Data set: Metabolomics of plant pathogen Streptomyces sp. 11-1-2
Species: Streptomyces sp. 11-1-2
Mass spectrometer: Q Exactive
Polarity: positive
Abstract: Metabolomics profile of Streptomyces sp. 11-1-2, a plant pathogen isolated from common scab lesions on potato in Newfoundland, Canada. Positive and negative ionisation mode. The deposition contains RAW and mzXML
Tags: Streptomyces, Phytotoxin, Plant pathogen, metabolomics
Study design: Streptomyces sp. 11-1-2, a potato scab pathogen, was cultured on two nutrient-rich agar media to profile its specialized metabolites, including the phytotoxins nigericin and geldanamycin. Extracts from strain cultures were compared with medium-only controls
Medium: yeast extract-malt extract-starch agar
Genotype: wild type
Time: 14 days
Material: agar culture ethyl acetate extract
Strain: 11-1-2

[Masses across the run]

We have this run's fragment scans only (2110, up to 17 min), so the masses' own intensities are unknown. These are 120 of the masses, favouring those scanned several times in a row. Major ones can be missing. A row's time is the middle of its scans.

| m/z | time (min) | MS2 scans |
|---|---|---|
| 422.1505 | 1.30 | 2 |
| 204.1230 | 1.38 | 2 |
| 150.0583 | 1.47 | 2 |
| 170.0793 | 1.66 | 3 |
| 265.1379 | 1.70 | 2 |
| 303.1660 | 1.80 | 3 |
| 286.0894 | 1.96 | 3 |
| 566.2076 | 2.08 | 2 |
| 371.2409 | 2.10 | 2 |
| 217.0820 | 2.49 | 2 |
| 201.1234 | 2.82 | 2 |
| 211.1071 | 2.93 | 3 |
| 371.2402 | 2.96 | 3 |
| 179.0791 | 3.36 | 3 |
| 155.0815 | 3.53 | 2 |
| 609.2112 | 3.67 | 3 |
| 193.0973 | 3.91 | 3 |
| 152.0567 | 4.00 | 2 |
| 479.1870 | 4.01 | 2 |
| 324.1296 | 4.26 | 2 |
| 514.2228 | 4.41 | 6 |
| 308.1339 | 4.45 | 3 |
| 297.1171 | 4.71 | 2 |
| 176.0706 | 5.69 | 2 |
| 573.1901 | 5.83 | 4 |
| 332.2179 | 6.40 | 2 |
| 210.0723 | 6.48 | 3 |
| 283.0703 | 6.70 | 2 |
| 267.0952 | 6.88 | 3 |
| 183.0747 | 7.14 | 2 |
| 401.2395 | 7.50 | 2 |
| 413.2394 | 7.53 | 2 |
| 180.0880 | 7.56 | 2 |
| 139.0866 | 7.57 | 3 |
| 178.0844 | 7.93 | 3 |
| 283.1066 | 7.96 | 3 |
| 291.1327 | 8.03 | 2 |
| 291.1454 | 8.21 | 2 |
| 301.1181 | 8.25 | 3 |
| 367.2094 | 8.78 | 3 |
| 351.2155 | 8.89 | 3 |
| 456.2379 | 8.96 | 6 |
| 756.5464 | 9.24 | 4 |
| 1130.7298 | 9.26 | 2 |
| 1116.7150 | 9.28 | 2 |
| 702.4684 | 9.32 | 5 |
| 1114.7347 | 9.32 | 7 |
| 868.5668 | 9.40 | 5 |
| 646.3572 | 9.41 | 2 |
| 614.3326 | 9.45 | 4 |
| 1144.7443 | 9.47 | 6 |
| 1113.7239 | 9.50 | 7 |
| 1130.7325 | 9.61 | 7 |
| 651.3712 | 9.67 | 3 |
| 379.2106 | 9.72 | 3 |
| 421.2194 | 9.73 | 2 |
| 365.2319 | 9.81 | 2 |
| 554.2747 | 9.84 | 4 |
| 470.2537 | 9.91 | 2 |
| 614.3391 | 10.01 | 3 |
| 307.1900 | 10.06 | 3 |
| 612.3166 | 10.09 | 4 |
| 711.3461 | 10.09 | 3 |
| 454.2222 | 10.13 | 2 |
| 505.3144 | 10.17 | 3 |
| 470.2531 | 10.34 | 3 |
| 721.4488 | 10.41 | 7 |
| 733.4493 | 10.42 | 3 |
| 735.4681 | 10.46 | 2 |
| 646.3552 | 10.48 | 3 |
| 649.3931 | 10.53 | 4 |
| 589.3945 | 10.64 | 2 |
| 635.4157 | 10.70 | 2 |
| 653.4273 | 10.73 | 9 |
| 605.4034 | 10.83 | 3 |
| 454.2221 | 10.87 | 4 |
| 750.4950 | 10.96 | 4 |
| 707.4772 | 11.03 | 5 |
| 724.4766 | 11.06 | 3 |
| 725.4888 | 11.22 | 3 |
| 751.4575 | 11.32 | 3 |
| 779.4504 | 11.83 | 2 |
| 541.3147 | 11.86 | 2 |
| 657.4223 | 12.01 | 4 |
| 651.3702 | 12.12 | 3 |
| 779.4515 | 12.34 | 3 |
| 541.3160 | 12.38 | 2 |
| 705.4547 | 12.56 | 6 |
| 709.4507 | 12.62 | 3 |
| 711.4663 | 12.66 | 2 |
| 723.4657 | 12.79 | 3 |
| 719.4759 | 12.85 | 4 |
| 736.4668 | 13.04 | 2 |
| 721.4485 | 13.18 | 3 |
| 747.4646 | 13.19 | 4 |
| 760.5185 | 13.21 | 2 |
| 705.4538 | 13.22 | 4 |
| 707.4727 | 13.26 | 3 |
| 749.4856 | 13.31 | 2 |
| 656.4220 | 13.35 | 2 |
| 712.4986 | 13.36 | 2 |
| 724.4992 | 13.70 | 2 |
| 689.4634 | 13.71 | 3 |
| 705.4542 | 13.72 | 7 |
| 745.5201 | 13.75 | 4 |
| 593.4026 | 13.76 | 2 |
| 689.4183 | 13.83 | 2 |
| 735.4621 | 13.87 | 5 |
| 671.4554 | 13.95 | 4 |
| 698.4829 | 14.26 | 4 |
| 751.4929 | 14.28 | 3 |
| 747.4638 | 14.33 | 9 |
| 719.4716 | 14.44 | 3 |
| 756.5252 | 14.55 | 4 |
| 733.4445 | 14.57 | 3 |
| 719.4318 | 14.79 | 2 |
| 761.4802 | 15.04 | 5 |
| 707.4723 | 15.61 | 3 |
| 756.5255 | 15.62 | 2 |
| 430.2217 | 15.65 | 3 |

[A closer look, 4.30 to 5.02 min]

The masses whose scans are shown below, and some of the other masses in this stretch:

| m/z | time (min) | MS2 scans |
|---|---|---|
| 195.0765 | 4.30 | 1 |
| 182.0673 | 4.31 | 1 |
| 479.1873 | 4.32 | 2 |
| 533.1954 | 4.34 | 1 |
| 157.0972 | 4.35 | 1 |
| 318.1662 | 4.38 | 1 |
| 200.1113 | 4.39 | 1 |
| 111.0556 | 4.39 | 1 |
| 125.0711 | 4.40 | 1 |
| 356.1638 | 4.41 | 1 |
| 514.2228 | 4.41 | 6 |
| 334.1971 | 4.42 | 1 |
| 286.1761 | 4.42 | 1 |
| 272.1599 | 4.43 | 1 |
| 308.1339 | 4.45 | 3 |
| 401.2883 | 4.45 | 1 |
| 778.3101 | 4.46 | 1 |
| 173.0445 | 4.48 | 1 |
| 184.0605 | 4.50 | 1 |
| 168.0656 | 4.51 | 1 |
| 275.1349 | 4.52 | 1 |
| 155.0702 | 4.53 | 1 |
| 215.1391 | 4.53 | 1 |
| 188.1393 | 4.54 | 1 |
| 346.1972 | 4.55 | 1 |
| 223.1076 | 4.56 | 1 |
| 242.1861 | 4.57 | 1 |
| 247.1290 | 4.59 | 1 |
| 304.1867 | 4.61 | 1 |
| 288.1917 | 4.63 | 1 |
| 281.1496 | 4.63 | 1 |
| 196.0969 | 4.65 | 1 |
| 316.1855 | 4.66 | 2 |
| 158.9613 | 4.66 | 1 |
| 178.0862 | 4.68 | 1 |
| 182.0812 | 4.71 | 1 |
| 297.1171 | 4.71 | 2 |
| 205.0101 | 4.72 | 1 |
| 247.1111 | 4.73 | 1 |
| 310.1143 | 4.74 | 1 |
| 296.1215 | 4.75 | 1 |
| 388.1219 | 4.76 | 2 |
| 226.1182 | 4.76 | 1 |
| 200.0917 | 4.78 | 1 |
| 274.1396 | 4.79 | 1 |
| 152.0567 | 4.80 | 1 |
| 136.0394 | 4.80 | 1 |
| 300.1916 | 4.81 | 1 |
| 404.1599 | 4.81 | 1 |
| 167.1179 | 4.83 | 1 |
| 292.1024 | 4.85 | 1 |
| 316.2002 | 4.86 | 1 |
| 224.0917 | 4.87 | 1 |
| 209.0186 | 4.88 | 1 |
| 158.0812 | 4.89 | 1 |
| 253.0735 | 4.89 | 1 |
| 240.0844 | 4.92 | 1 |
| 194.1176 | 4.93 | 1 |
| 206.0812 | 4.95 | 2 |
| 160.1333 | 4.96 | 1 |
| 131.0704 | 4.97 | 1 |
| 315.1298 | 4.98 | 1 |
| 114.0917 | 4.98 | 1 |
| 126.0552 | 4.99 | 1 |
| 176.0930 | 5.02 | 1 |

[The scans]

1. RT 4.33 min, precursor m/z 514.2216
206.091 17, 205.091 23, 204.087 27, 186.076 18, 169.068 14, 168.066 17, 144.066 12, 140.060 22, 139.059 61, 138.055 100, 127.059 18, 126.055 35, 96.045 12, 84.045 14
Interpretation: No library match. No formula scored well. By mass alone: 168.066 C8H10NO3+, 144.066 C6H10NO3+, 138.055 C7H8NO2+, 126.055 C6H8NO2+, 96.045 C5H6NO+, 84.045 C4H6NO+.

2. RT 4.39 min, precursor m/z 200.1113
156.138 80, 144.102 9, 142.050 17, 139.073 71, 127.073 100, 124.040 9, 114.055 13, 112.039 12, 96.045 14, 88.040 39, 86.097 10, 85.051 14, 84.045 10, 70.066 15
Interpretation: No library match. No formula scored well. By mass alone: 96.045 C5H6NO+, 86.097 C5H12N+.

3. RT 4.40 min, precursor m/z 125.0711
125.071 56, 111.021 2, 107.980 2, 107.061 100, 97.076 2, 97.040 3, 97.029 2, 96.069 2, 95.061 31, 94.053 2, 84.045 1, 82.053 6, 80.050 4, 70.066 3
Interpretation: Tentatively 2-pyrazin-2-ylethanol, OCCc1cnccn1 (C6H8N2O, [M+H]+). (p = 0.63).
Chance of each structure for C6H8N2O [M+H]+:
- 2-pyrazin-2-ylethanol, OCCc1cnccn1 (63%)
- 3-(1H-imidazol-5-yl)prop-1-en-1-ol, OC=CCc1cnc[nH]1 (8%)
- other (29%)
Fragment ions:
- m/z 80.050 C5H6N+ loss of CH3NO
- m/z 95.061 C5H7N2+ loss of CH2O
- m/z 107.061 C6H7N2+ loss of H2O
- m/z 125.071 C6H9N2O+ (precursor)

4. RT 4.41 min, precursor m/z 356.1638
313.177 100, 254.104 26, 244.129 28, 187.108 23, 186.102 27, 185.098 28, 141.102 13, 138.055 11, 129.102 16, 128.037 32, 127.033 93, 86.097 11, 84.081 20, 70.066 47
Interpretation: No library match. No formula scored well. By mass alone: 141.102 C7H13N2O+, 138.055 C7H8NO2+, 129.102 C6H13N2O+, 86.097 C5H12N+.

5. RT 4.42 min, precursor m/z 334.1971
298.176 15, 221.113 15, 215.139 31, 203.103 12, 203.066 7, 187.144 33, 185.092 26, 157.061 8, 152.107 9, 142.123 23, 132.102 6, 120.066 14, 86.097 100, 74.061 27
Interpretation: [M+H]+ of C14H27N3O6; a weak lead is Thr-Thr-Ile, CCC(C)C(NC(=O)C(NC(=O)C(N)C(C)O)C(C)O)C(=O)O or something close to it. (p = 0.50).
Fragment ions:
- m/z 74.061 C3H8NO+
- m/z 86.097 C5H12N+
- m/z 120.066 C4H10NO3+
- m/z 132.102 C6H14NO2+
- m/z 142.123 C8H16NO+
- m/z 152.107 C9H14NO+
- m/z 157.061 C6H9N2O3+
- m/z 185.092 C8H13N2O3+
- m/z 187.144 C9H19N2O2+
- m/z 203.066 C7H11N2O5+
- m/z 203.103 C8H15N2O4+
- m/z 215.139 C10H19N2O3+
- m/z 221.113 C8H17N2O5+
- m/z 298.176 C14H24N3O4+ loss of 2 H2O

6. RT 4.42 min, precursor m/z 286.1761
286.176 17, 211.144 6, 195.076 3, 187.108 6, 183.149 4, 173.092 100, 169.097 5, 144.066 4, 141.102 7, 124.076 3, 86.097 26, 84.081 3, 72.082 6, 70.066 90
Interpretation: [M+H]+ of C13H23N3O4; a weak lead is Ile-Pro-Gly, CCC(C)C(N)C(=O)N1CCCC1C(=O)NCC(=O)O or something close to it. (p = 0.51).
Fragment ions:
- m/z 70.066 C4H8N+
- m/z 72.082 C4H10N+
- m/z 86.097 C5H12N+
- m/z 141.102 C7H13N2O+
- m/z 169.097 C8H13N2O2+
- m/z 173.092 C7H13N2O3+
- m/z 187.108 C8H15N2O3+ loss of C5H9NO
- m/z 211.144 C11H19N2O2+ loss of C2H5NO2
- m/z 286.176 C13H24N3O4+ (precursor)

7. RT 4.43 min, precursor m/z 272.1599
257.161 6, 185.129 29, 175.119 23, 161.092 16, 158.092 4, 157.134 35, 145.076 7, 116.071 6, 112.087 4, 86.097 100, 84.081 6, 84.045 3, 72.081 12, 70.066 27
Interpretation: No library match. Tentative formulas, best first: C12H22N3O4+, score 0.12. By mass alone: 161.092 C6H13N2O3+, 157.134 C8H17N2O+, 116.071 C5H10NO2+, 86.097 C5H12N+, 84.081 C5H10N+.

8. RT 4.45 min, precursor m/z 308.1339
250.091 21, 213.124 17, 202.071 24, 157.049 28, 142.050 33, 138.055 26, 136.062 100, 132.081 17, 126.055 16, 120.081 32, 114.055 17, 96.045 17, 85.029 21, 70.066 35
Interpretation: Ion C12H22NO8+, likely [M+H]+ of C12H21NO8; structure open. This scan alone may not settle the call. (p = 0.93).
Chance of each structure for C12H21NO8 [M+H]+:
- COC1OC(CO)C(O)C(OC(C)C(=O)O)C1NC(C)=O (43%)
- other (57%)
Fragment ions:
- m/z 70.066 C4H8N+
- m/z 85.029 C4H5O2+
- m/z 96.045 C5H6NO+
- m/z 114.055 C5H8NO2+
- m/z 120.081 C8H10N+
- m/z 126.055 C6H8NO2+
- m/z 132.081 C9H10N+
- m/z 138.055 C7H8NO2+
- m/z 142.050 C6H8NO3+
- m/z 157.049 C7H9O4+
- m/z 202.071 C8H12NO5+

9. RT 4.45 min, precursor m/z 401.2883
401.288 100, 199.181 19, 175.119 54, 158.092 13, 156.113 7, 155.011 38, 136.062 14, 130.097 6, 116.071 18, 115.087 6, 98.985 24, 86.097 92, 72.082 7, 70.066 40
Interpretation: [M+H]+ of C18H36N6O4; a weak lead is Ile-Arg-Leu, CCC(C)C(N)C(=O)NC(CCCN=C(N)N)C(=O)NC(CC(C)C)C(=O)O or something close to it. (p = 0.52).
Fragment ions:
- m/z 70.066 C4H8N+
- m/z 72.082 C4H10N+
- m/z 86.097 C5H12N+
- m/z 115.087 C5H11N2O+
- m/z 116.071 C5H10NO2+
- m/z 130.097 C5H12N3O+
- m/z 136.062 C5H6N5+
- m/z 156.113 C7H14N3O+
- m/z 158.092 C6H12N3O2+
- m/z 175.119 C6H15N4O2+
- m/z 199.181 C11H23N2O+
- m/z 401.288 C18H37N6O4+ (precursor)

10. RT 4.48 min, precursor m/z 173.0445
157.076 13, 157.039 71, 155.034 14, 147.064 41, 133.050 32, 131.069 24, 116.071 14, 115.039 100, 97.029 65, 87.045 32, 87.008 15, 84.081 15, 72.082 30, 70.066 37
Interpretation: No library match. No formula scored well. Losses from the precursor: H2O to 155.034, C3H2O3 to 87.045. By mass alone: 155.034 C7H7O4+, 133.050 C5H9O4+, 115.039 C5H7O3+, 97.029 C5H5O2+, 87.045 C4H7O2+, 87.008 C3H3O3+.

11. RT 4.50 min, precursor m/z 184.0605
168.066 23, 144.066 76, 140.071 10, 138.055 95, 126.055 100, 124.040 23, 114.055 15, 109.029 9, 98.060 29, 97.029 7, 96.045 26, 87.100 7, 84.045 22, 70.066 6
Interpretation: Ion formula C8H10NO4+; adduct and structure open. (p = 0.99).
Fragment ions:
- m/z 70.066 C4H8N+
- m/z 84.045 C4H6NO+
- m/z 96.045 C5H6NO+ loss of C3H4O3
- m/z 97.029 C5H5O2+ loss of C3H5NO2
- m/z 98.060 C5H8NO+ loss of C3H2O3
- m/z 109.029 C6H5O2+ loss of C2H5NO2
- m/z 114.055 C5H8NO2+ loss of C3H2O2
- m/z 124.040 C6H6NO2+ loss of C2H4O2
- m/z 126.055 C6H8NO2+ loss of C2H2O2
- m/z 138.055 C7H8NO2+ loss of CH2O2
- m/z 140.071 C7H10NO2+ loss of CO2

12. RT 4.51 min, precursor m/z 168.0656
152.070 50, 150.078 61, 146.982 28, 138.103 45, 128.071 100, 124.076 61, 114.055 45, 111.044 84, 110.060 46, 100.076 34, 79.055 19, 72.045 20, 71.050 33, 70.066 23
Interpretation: Ion formula C8H10NO3+; adduct and structure open. (p = 0.99).
Fragment ions:
- m/z 70.066 C4H8N+ loss of C4H2O3
- m/z 71.050 C4H7O+ loss of C4H3NO2
- m/z 72.045 C3H6NO+ loss of C5H4O2
- m/z 79.055 C6H7+ loss of C2H3NO3
- m/z 110.060 C6H8NO+ loss of C2H2O2
- m/z 111.044 C6H7O2+ loss of C2H3NO
- m/z 114.055 C5H8NO2+ loss of C3H2O
- m/z 124.076 C7H10NO+ loss of CO2

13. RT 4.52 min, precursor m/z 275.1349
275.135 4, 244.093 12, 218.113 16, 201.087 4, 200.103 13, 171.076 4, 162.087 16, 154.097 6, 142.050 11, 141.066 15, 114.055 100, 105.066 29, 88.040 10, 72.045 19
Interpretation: Ion C10H19N4O5+, likely [M+H]+ of C10H18N4O5; structure open. (p = 0.99).
Fragment ions:
- m/z 72.045 C3H6NO+
- m/z 88.040 C3H6NO2+
- m/z 105.066 C3H9N2O2+
- m/z 114.055 C5H8NO2+
- m/z 141.066 C6H9N2O2+
- m/z 142.050 C6H8NO3+
- m/z 154.097 C7H12N3O+
- m/z 162.087 C5H12N3O3+
- m/z 171.076 C7H11N2O3+
- m/z 200.103 C8H14N3O3+ loss of C2H5NO2
- m/z 201.087 C8H13N2O4+ loss of C2H6N2O
- m/z 218.113 C8H16N3O4+ loss of C2H3NO
- m/z 244.093 C9H14N3O5+ loss of CH5N
- m/z 275.135 C10H19N4O5+ (precursor)

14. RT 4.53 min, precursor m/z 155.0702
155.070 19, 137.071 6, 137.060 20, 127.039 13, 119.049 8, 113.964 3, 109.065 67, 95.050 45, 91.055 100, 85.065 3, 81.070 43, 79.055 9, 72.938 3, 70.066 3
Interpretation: Ion C8H11O3+, likely [M+H]+ of C8H10O3; structure open. (p = 0.86).
Fragment ions:
- m/z 79.055 C6H7+ loss of C2H4O3
- m/z 81.070 C6H9+ loss of C2H2O3
- m/z 91.055 C7H7+ loss of CH2O2 + H2O
- m/z 95.050 C6H7O+ loss of C2H4O2
- m/z 109.065 C7H9O+ loss of CH2O2
- m/z 119.049 C8H7O+ loss of 2 H2O
- m/z 127.039 C6H7O3+ loss of C2H4
- m/z 137.060 C8H9O2+ loss of H2O
- m/z 155.070 C8H11O3+ (precursor)

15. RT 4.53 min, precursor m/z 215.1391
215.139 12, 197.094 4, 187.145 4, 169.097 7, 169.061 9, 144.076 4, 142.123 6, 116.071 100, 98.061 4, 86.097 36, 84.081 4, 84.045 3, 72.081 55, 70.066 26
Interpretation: Ion formula C10H19N2O3+; adduct and structure open. (p = 1.00).
Fragment ions:
- m/z 70.066 C4H8N+
- m/z 72.081 C4H10N+
- m/z 84.081 C5H10N+
- m/z 86.097 C5H12N+
- m/z 98.061 C5H8NO+
- m/z 116.071 C5H10NO2+ loss of C5H9NO
- m/z 142.123 C8H16NO+ loss of C2H3NO2
- m/z 169.097 C8H13N2O2+ loss of C2H6O
- m/z 215.139 C10H19N2O3+ (precursor)

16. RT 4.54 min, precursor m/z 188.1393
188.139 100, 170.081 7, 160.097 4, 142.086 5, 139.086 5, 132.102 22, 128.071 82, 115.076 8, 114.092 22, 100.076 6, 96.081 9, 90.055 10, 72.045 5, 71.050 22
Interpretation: Ion formula C8H18N3O2+; adduct and structure open. (p = 1.00).
Fragment ions:
- m/z 71.050 C4H7O+
- m/z 72.045 C3H6NO+
- m/z 90.055 C3H8NO2+ loss of C5H10N2
- m/z 96.081 C6H10N+ loss of C2H8N2O2
- m/z 100.076 C5H10NO+ loss of C3H8N2O
- m/z 114.092 C6H12NO+ loss of C2H6N2O
- m/z 115.076 C6H11O2+ loss of C2H7N3
- m/z 128.071 C6H10NO2+ loss of C2H8N2
- m/z 132.102 C6H14NO2+ loss of C2H4N2
- m/z 139.086 C7H11N2O+
- m/z 142.086 C7H12NO2+ loss of CH6N2
- m/z 188.139 C8H18N3O2+ (precursor)

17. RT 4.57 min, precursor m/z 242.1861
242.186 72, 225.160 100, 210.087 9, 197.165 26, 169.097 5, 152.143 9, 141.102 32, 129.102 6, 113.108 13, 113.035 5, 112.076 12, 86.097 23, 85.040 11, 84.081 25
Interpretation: Ion C12H24N3O2+, likely [M+H]+ of C12H23N3O2; structure open. (p = 0.73).
Chance of each structure for C12H23N3O2 [M+H]+:
- 3-(4-aminobutyl)-6-(2-methylpropyl)piperazine-2,5-dione, CC(C)CC1NC(=O)C(CCCCN)NC1=O (40%)
- 3-(4-aminobutyl)-6-[(2S)-butan-2-yl]piperazine-2,5-dione, CCC(C)C1NC(=O)C(CCCCN)NC1=O (in silico) (10%)
- other (50%)
Fragment ions:
- m/z 84.081 C5H10N+
- m/z 85.040 C3H5N2O+
- m/z 86.097 C5H12N+
- m/z 112.076 C6H10NO+
- m/z 113.035 C4H5N2O2+
- m/z 113.108 C6H13N2+
- m/z 129.102 C6H13N2O+
- m/z 141.102 C7H13N2O+
- m/z 152.143 C10H18N+ loss of C2H6N2O2
- m/z 169.097 C8H13N2O2+ loss of C4H11N
- m/z 197.165 C11H21N2O+ loss of CH3NO
- m/z 225.160 C12H21N2O2+ loss of NH3
- m/z 242.186 C12H24N3O2+ (precursor)

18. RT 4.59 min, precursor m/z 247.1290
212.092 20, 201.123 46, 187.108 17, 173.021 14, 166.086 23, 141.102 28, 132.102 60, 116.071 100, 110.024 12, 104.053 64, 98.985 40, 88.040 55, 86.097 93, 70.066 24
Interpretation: [M+H]+ of C10H18N2O5; a weak lead is Asp-Ile, CCC(C)C(NC(=O)C(N)CC(=O)O)C(=O)O or something close to it. (p = 0.62).
Fragment ions:
- m/z 70.066 C4H8N+
- m/z 86.097 C5H12N+
- m/z 88.040 C3H6NO2+
- m/z 110.024 C5H4NO2+
- m/z 116.071 C5H10NO2+
- m/z 132.102 C6H14NO2+
- m/z 141.102 C7H13N2O+
- m/z 166.086 C9H12NO2+
- m/z 187.108 C8H15N2O3+ loss of C2H4O2
- m/z 201.123 C9H17N2O3+ loss of CH2O2
- m/z 212.092 C10H14NO4+ loss of H2O + NH3

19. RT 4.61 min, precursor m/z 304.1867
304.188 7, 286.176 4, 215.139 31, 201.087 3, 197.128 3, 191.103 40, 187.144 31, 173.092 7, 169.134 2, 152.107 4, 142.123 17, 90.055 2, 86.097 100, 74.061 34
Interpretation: Ion C13H26N3O5+, likely [M+H]+ of C13H25N3O5; structure open. (p = 0.96).
Chance of each structure for C13H25N3O5 [M+H]+:
- Ile-Thr-Ala, CCC(C)C(N)C(=O)NC(C(=O)NC(C)C(=O)O)C(C)O (45%)
- Leu-Thr-Ala, CC(C)CC(N)C(=O)NC(C(=O)NC(C)C(=O)O)C(C)O (6%)
- other (49%)
Fragment ions:
- m/z 74.061 C3H8NO+
- m/z 86.097 C5H12N+
- m/z 142.123 C8H16NO+
- m/z 173.092 C7H13N2O3+
- m/z 187.144 C9H19N2O2+
- m/z 191.103 C7H15N2O4+
- m/z 215.139 C10H19N2O3+ loss of C3H7NO2
- m/z 304.188 C13H26N3O5+ (precursor)

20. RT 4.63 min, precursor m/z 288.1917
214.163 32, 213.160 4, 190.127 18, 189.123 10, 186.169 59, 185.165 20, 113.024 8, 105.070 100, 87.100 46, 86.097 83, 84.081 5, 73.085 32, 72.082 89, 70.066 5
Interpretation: Ion C13H26N3O4+, likely [M+H]+ of C13H25N3O4; structure open. (p = 0.94).
Chance of each structure for C13H25N3O4 [M+H]+:
- Val-Ile-Gly, CCC(C)C(NC(=O)C(N)C(C)C)C(=O)NCC(=O)O (29%)
- Val-Gly-Ile, CCC(C)C(NC(=O)CNC(=O)C(N)C(C)C)C(=O)O (9%)
- Val-Leu-Gly, CC(C)CC(NC(=O)C(N)C(C)C)C(=O)NCC(=O)O (8%)
- Ile-Val-Gly, CCC(C)C(N)C(=O)NC(C(=O)NCC(=O)O)C(C)C (8%)
- other (46%)
Fragment ions:
- m/z 70.066 C4H8N+
- m/z 72.082 C4H10N+
- m/z 84.081 C5H10N+
- m/z 86.097 C5H12N+
- m/z 105.070 C8H9+
- m/z 113.024 C5H5O3+
- m/z 185.165 C10H21N2O+
- m/z 189.123 C8H17N2O3+ loss of C5H9NO
- m/z 213.160 C11H21N2O2+ loss of C2H5NO2

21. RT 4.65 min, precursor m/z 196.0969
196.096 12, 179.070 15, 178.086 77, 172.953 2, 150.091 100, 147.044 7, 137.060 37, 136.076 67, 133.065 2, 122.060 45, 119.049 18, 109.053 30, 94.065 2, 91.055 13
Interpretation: [M+H]+ of C10H13NO3; a weak lead is 2-(4-hydroxyanilino)butanoic acid, CCC(Nc1ccc(O)cc1)C(=O)O or something close to it. (p = 0.57).
Chance of each structure for C10H13NO3 [M+H]+:
- 2-(4-hydroxyanilino)butanoic acid, CCC(Nc1ccc(O)cc1)C(=O)O (32%)
- other (68%)
Fragment ions:
- m/z 91.055 C7H7+
- m/z 109.053 C6H7NO+•
- m/z 119.049 C8H7O+ loss of C2H7NO2
- m/z 122.060 C7H8NO+ loss of C3H6O2
- m/z 136.076 C8H10NO+ loss of C2H4O2
- m/z 137.060 C8H9O2+ loss of C2H5NO
- m/z 147.044 C9H7O2+
- m/z 150.091 C9H12NO+ loss of CH2O2
- m/z 178.086 C10H12NO2+ loss of H2O
- m/z 179.070 C10H11O3+ loss of NH3
- m/z 196.096 C10H14NO3+ (precursor)

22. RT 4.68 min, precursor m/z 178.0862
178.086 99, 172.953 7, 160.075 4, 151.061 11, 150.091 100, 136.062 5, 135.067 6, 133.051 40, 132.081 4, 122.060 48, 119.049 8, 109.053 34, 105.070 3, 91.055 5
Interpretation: Elutes with scan 21, and the two masses fit one molecule, C10H13NO3, as [M+H]+ there and [M+H-H2O]+ here. So this ion is probably C10H12NO2+.
Fragment ions:
- m/z 91.055 C7H7+ loss of C3H5NO2
- m/z 109.053 C6H7NO+•
- m/z 119.049 C8H7O+ loss of C2H5NO
- m/z 122.060 C7H8NO+ loss of C3H4O
- m/z 132.081 C9H10N+ loss of CH2O2
- m/z 150.091 C9H12NO+ loss of CO
- m/z 178.086 C10H12NO2+ (precursor)

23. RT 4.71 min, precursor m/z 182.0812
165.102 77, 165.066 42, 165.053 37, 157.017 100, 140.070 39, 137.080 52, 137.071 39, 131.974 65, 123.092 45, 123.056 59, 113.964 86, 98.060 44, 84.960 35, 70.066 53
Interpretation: Ion C9H12NO3+, likely [M+H]+ of C9H11NO3; structure open. Much of the strong signal is not assigned to this ion.

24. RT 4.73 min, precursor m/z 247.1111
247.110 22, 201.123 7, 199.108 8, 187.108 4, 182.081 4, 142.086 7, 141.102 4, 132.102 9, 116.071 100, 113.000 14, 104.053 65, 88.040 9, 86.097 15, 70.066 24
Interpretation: [M+H]+ of C10H18N2O3S; a weak lead is Methionylproline, CSCCC(N)C(=O)N1CCCC1C(=O)O or something close to it. (p = 0.68).
Fragment ions:
- m/z 70.066 C4H8N+
- m/z 86.097 C5H12N+
- m/z 88.040 C3H6NO2+
- m/z 104.053 C4H10NS+
- m/z 116.071 C5H10NO2+
- m/z 132.102 C6H14NO2+
- m/z 141.102 C7H13N2O+
- m/z 142.086 C7H12NO2+
- m/z 199.108 C9H15N2O3+ loss of CH4S
- m/z 201.123 C9H17N2O3+ loss of CH2S
- m/z 247.110 C10H19N2O3S+ (precursor)

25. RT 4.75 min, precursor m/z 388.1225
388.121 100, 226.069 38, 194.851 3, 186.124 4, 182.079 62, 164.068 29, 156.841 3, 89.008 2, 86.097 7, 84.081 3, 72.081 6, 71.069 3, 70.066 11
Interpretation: Ion C14H23NNaO10+, likely [M+Na]+ of C14H23NO10; structure open. (p = 0.91).
Fragment ions:
- m/z 70.066 C4H8N+
- m/z 72.081 C4H10N+
- m/z 84.081 C5H10N+
- m/z 86.097 C5H12N+
- m/z 164.068 C7H11NNaO2+
- m/z 182.079 C7H13NNaO3+
- m/z 226.069 C8H13NNaO5+
- m/z 388.121 C14H23NNaO10+ (precursor)

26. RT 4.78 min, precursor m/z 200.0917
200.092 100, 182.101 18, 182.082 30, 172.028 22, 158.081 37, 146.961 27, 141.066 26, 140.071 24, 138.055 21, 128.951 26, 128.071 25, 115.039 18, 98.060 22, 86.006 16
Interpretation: Ion formula C9H14NO4+; adduct and structure open. (p = 1.00).
Fragment ions:
- m/z 98.060 C5H8NO+
- m/z 115.039 C5H7O3+ loss of C4H7NO
- m/z 128.071 C6H10NO2+ loss of C3H4O2
- m/z 138.055 C7H8NO2+ loss of C2H6O2
- m/z 140.071 C7H10NO2+ loss of C2H4O2
- m/z 158.081 C7H12NO3+ loss of C2H2O
- m/z 182.082 C9H12NO3+ loss of H2O
- m/z 200.092 C9H14NO4+ (precursor)

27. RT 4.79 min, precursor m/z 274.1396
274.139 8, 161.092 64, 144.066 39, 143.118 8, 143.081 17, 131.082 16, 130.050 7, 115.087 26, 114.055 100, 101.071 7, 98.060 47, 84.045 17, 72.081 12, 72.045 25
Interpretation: Ion C11H20N3O5+, likely [M+H]+ of C11H19N3O5; structure open. (p = 0.99).
Chance of each structure for C11H19N3O5 [M+H]+:
- CNC(=O)CCC(NC(=O)CCNC(C)=O)C(=O)O (in silico) (13%)
- CC(=O)NC(C)C(=O)NC(C)C(=O)NC(C)C(=O)O (12%)
- other (75%)
Fragment ions:
- m/z 72.045 C3H6NO+
- m/z 72.081 C4H10N+
- m/z 84.045 C4H6NO+
- m/z 98.060 C5H8NO+
- m/z 101.071 C4H9N2O+
- m/z 114.055 C5H8NO2+
- m/z 115.087 C5H11N2O+
- m/z 130.050 C5H8NO3+
- m/z 131.082 C5H11N2O2+
- m/z 143.081 C6H11N2O2+
- m/z 143.118 C7H15N2O+
- m/z 144.066 C6H10NO3+
- m/z 161.092 C6H13N2O3+
- m/z 274.139 C11H20N3O5+ (precursor)

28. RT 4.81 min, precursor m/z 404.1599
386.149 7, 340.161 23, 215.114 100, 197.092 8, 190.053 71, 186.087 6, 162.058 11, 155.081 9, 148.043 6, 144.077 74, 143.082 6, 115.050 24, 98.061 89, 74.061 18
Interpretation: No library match. Tentative formulas, best first: C15H26N5O6S+, score 0.36. By mass alone: 155.081 C7H11N2O2+, 144.077 C5H10N3O2+, 143.082 C6H11N2O2+, 115.050 C4H7N2O2+, 98.061 C5H8NO+.

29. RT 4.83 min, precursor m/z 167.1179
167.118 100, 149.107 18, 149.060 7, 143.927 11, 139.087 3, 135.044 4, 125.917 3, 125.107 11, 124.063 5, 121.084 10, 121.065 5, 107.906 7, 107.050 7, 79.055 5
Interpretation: Ion C9H15N2O+, likely [M+H]+ of C9H14N2O; structure open. (p = 0.96).
Chance of each structure for C9H14N2O [M+H]+:
- 1-[2-(2-methylpropyl)-1H-imidazol-5-yl]ethanone, CC(=O)c1cnc(CC(C)C)[nH]1 (10%)
- CCCCc1ncc(C(C)=O)[nH]1 (in silico) (10%)
- 1-[5-(2-methylpropyl)-1H-pyrazol-3-yl]ethanone, CC(=O)c1cc(CC(C)C)[nH]n1 (4%)
- other (76%)
Fragment ions:
- m/z 79.055 C6H7+ loss of C3H8N2O
- m/z 107.050 C7H7O+ loss of C2H8N2
- m/z 121.065 C8H9O+ loss of CH6N2
- m/z 124.063 C6H8N2O+•
- m/z 125.107 C7H13N2+ loss of C2H2O
- m/z 139.087 C7H11N2O+ loss of C2H4
- m/z 149.107 C9H13N2+ loss of H2O
- m/z 167.118 C9H15N2O+ (precursor)

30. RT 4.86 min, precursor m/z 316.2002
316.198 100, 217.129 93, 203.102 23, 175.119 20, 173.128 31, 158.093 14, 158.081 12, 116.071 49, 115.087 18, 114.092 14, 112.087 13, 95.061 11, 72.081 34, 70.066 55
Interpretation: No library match. No formula scored well. By mass alone: 173.128 C8H17N2O2+, 158.093 C6H12N3O2+, 116.071 C5H10NO2+, 115.087 C5H11N2O+, 114.092 C6H12NO+, 112.087 C5H10N3+, 95.061 C5H7N2+.

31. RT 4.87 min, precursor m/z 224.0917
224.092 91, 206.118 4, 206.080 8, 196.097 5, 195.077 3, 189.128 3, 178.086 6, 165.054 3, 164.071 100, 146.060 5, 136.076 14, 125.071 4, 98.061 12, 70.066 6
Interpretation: Ion C11H14NO4+, likely [M+H]+ of C11H13NO4; structure open. (p = 0.72).
Fragment ions:
- m/z 70.066 C4H8N+
- m/z 98.061 C5H8NO+
- m/z 136.076 C8H10NO+ loss of C3H4O3
- m/z 146.060 C9H8NO+ loss of C2H6O3
- m/z 164.071 C9H10NO2+ loss of C2H4O2
- m/z 178.086 C10H12NO2+ loss of CH2O2
- m/z 196.097 C10H14NO3+ loss of CO
- m/z 224.092 C11H14NO4+ (precursor)

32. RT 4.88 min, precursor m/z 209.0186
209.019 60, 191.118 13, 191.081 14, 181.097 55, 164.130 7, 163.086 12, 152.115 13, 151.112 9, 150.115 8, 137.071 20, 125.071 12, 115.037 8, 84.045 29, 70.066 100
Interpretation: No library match. No formula scored well. By mass alone: 84.045 C4H6NO+.

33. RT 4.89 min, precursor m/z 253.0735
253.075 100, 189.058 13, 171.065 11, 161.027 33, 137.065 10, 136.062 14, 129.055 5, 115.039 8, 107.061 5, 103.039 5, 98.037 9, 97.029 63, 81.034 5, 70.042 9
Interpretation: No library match. Tentative formulas, best first: C9H17O6S+, score 0.40. Losses from the precursor: CH2O2 + H2O to 189.058. By mass alone: 129.055 C6H9O3+, 115.039 C5H7O3+, 107.061 C6H7N2+, 103.039 C4H7O3+, 97.029 C5H5O2+, 81.034 C5H5O+.

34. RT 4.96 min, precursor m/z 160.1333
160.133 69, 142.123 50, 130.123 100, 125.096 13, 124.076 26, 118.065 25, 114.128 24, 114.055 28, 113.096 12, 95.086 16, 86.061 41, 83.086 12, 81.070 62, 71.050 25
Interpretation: Ion formula C8H18NO2+; adduct and structure open. (p = 1.00).
Fragment ions:
- m/z 71.050 C4H7O+ loss of C4H11NO
- m/z 81.070 C6H9+
- m/z 83.086 C6H11+ loss of C2H7NO2
- m/z 86.061 C4H8NO+ loss of C4H10O
- m/z 95.086 C7H11+
- m/z 113.096 C7H13O+ loss of CH5NO
- m/z 114.128 C7H16N+ loss of CH2O2
- m/z 125.096 C8H13O+ loss of H2O + NH3
- m/z 130.123 C7H16NO+ loss of CH2O
- m/z 142.123 C8H16NO+ loss of H2O
- m/z 160.133 C8H18NO2+ (precursor)

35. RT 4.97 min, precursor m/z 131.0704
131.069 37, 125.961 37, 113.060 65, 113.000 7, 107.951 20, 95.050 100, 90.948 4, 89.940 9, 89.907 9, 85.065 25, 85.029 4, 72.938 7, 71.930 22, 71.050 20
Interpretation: Ion C6H11O3+, likely [M+H]+ of C6H10O3; structure open. (p = 0.93).
Fragment ions:
- m/z 71.050 C4H7O+ loss of C2H4O2
- m/z 85.029 C4H5O2+ loss of C2H6O
- m/z 85.065 C5H9O+ loss of CH2O2
- m/z 95.050 C6H7O+ loss of 2 H2O
- m/z 113.060 C6H9O2+ loss of H2O
- m/z 131.069 C6H11O3+ (precursor)

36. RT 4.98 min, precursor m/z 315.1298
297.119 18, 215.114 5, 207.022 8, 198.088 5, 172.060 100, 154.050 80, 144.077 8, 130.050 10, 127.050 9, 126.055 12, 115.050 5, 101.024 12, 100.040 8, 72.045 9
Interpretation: Ion C12H19N4O6+, likely [M+H]+ of C12H18N4O6; structure open. (p = 0.89).
Fragment ions:
- m/z 72.045 C3H6NO+
- m/z 100.040 C4H6NO2+
- m/z 101.024 C4H5O3+
- m/z 115.050 C4H7N2O2+
- m/z 126.055 C6H8NO2+
- m/z 127.050 C5H7N2O2+
- m/z 130.050 C5H8NO3+
- m/z 144.077 C5H10N3O2+
- m/z 154.050 C7H8NO3+
- m/z 172.060 C7H10NO4+
- m/z 198.088 C8H12N3O3+
- m/z 215.114 C8H15N4O3+
- m/z 297.119 C12H17N4O5+ loss of H2O

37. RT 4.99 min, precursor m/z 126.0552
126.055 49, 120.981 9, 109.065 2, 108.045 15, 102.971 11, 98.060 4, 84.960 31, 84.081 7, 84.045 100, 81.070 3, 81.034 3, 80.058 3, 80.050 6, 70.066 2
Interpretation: Ion C6H8NO2+, likely [M+H]+ of C6H7NO2; structure open. (p = 0.92).
Chance of each structure for C6H7NO2 [M+H]+:
- 1-(3-hydroxy-1H-pyrrol-2-yl)ethanone, CC(=O)c1[nH]ccc1O (4%)
- CC(=O)c1cc[nH]c1O (in silico) (4%)
- 1-(5-hydroxy-1H-pyrrol-2-yl)ethanone, CC(=O)c1ccc(O)[nH]1 (4%)
- other (88%)
Fragment ions:
- m/z 80.050 C5H6N+ loss of CH2O2
- m/z 84.045 C4H6NO+ loss of C2H2O
- m/z 98.060 C5H8NO+ loss of CO
- m/z 108.045 C6H6NO+ loss of H2O
- m/z 126.055 C6H8NO2+ (precursor)

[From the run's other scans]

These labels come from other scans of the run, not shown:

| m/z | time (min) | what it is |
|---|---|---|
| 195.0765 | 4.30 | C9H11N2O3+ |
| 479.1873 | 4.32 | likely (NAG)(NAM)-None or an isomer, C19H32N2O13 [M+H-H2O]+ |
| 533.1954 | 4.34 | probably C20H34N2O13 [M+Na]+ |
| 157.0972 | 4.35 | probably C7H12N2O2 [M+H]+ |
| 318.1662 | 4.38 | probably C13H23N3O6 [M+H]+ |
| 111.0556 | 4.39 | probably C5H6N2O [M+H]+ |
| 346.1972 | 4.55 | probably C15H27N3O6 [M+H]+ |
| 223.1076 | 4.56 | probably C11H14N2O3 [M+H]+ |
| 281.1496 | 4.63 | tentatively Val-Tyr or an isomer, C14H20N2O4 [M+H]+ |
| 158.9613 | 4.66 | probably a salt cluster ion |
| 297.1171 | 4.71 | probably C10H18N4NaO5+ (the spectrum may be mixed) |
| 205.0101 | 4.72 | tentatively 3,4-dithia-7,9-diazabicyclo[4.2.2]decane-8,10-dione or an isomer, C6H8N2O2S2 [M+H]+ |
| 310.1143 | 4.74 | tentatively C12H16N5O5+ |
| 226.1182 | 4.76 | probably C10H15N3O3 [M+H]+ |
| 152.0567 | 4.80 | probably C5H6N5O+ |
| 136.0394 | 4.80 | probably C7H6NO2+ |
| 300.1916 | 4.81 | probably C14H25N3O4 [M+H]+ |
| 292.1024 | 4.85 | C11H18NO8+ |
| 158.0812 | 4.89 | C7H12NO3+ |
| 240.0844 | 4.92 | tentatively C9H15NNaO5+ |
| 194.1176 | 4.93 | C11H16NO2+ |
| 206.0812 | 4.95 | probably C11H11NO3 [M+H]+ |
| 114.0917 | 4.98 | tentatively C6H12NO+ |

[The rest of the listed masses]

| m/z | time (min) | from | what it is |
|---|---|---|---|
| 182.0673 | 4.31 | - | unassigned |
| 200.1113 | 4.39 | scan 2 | unassigned |
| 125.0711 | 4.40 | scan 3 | tentatively 2-pyrazin-2-ylethanol, C6H8N2O [M+H]+ |
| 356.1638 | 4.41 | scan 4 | unassigned |
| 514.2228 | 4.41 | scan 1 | unassigned |
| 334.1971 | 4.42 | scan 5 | tentatively Thr-Thr-Ile or an isomer, C14H27N3O6 [M+H]+ |
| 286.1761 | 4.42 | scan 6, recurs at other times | tentatively Ile-Pro-Gly or an isomer, C13H23N3O4 [M+H]+ (perhaps background, or a peak's tail) |
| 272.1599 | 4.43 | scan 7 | unassigned |
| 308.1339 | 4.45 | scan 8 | probably C12H21NO8 [M+H]+ |
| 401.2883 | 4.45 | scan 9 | tentatively Ile-Arg-Leu or an isomer, C18H36N6O4 [M+H]+ |
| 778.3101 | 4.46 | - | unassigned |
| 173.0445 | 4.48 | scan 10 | unassigned |
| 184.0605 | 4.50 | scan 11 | C8H10NO4+ |
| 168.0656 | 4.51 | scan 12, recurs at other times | C8H10NO3+ (perhaps background, or a peak's tail) |
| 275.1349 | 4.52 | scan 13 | probably C10H18N4O5 [M+H]+ |
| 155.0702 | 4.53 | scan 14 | probably C8H10O3 [M+H]+ |
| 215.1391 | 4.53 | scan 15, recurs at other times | C10H19N2O3+ (perhaps background, or a peak's tail) |
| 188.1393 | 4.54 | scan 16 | C8H18N3O2+ |
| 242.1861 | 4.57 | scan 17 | probably C12H23N3O2 [M+H]+ |
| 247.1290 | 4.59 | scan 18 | tentatively Asp-Ile or an isomer, C10H18N2O5 [M+H]+ |
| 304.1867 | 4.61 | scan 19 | probably C13H25N3O5 [M+H]+ |
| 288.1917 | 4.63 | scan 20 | probably C13H25N3O4 [M+H]+ |
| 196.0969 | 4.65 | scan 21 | tentatively 2-(4-hydroxyanilino)butanoic acid or an isomer, C10H13NO3 [M+H]+ |
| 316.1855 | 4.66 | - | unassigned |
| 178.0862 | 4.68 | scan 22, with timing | probably [M+H-H2O]+ of the molecule that gives 196.0969 (tentatively 2-(4-hydroxyanilino)butanoic acid or an isomer) |
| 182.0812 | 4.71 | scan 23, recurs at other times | probably C9H11NO3 [M+H]+ (the spectrum may be mixed) (perhaps background, or a peak's tail) |
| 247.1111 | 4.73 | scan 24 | tentatively Methionylproline or an isomer, C10H18N2O3S [M+H]+ |
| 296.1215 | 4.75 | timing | probably [M+Na]+ of the molecule that gives 274.1396 (C11H19N3O5) |
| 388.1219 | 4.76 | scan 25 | probably C14H23NO10 [M+Na]+ |
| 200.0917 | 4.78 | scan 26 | C9H14NO4+ |
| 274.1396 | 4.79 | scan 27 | probably C11H19N3O5 [M+H]+ |
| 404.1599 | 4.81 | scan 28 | unassigned |
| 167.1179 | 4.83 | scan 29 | probably C9H14N2O [M+H]+ |
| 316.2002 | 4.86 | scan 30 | unassigned |
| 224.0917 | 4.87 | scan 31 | probably C11H13NO4 [M+H]+ |
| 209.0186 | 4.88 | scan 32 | unassigned |
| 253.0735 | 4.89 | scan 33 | unassigned |
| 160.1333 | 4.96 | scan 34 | C8H18NO2+ |
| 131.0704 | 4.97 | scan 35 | probably C6H10O3 [M+H]+ |
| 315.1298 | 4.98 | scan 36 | probably C12H18N4O6 [M+H]+ |
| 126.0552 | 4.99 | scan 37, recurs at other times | probably C6H7NO2 [M+H]+ (perhaps background, or a peak's tail) |
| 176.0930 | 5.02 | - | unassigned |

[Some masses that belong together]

- At 4.65 min, 2 masses probably come from one molecule, tentatively 2-(4-hydroxyanilino)butanoic acid or an isomer (C10H13NO3): 196.0969 [M+H]+ and 178.0862 [M+H-H2O]+.
- At 4.79 min, 2 masses probably come from one molecule, C11H19N3O5: 274.1396 [M+H]+ and 296.1215 [M+Na]+.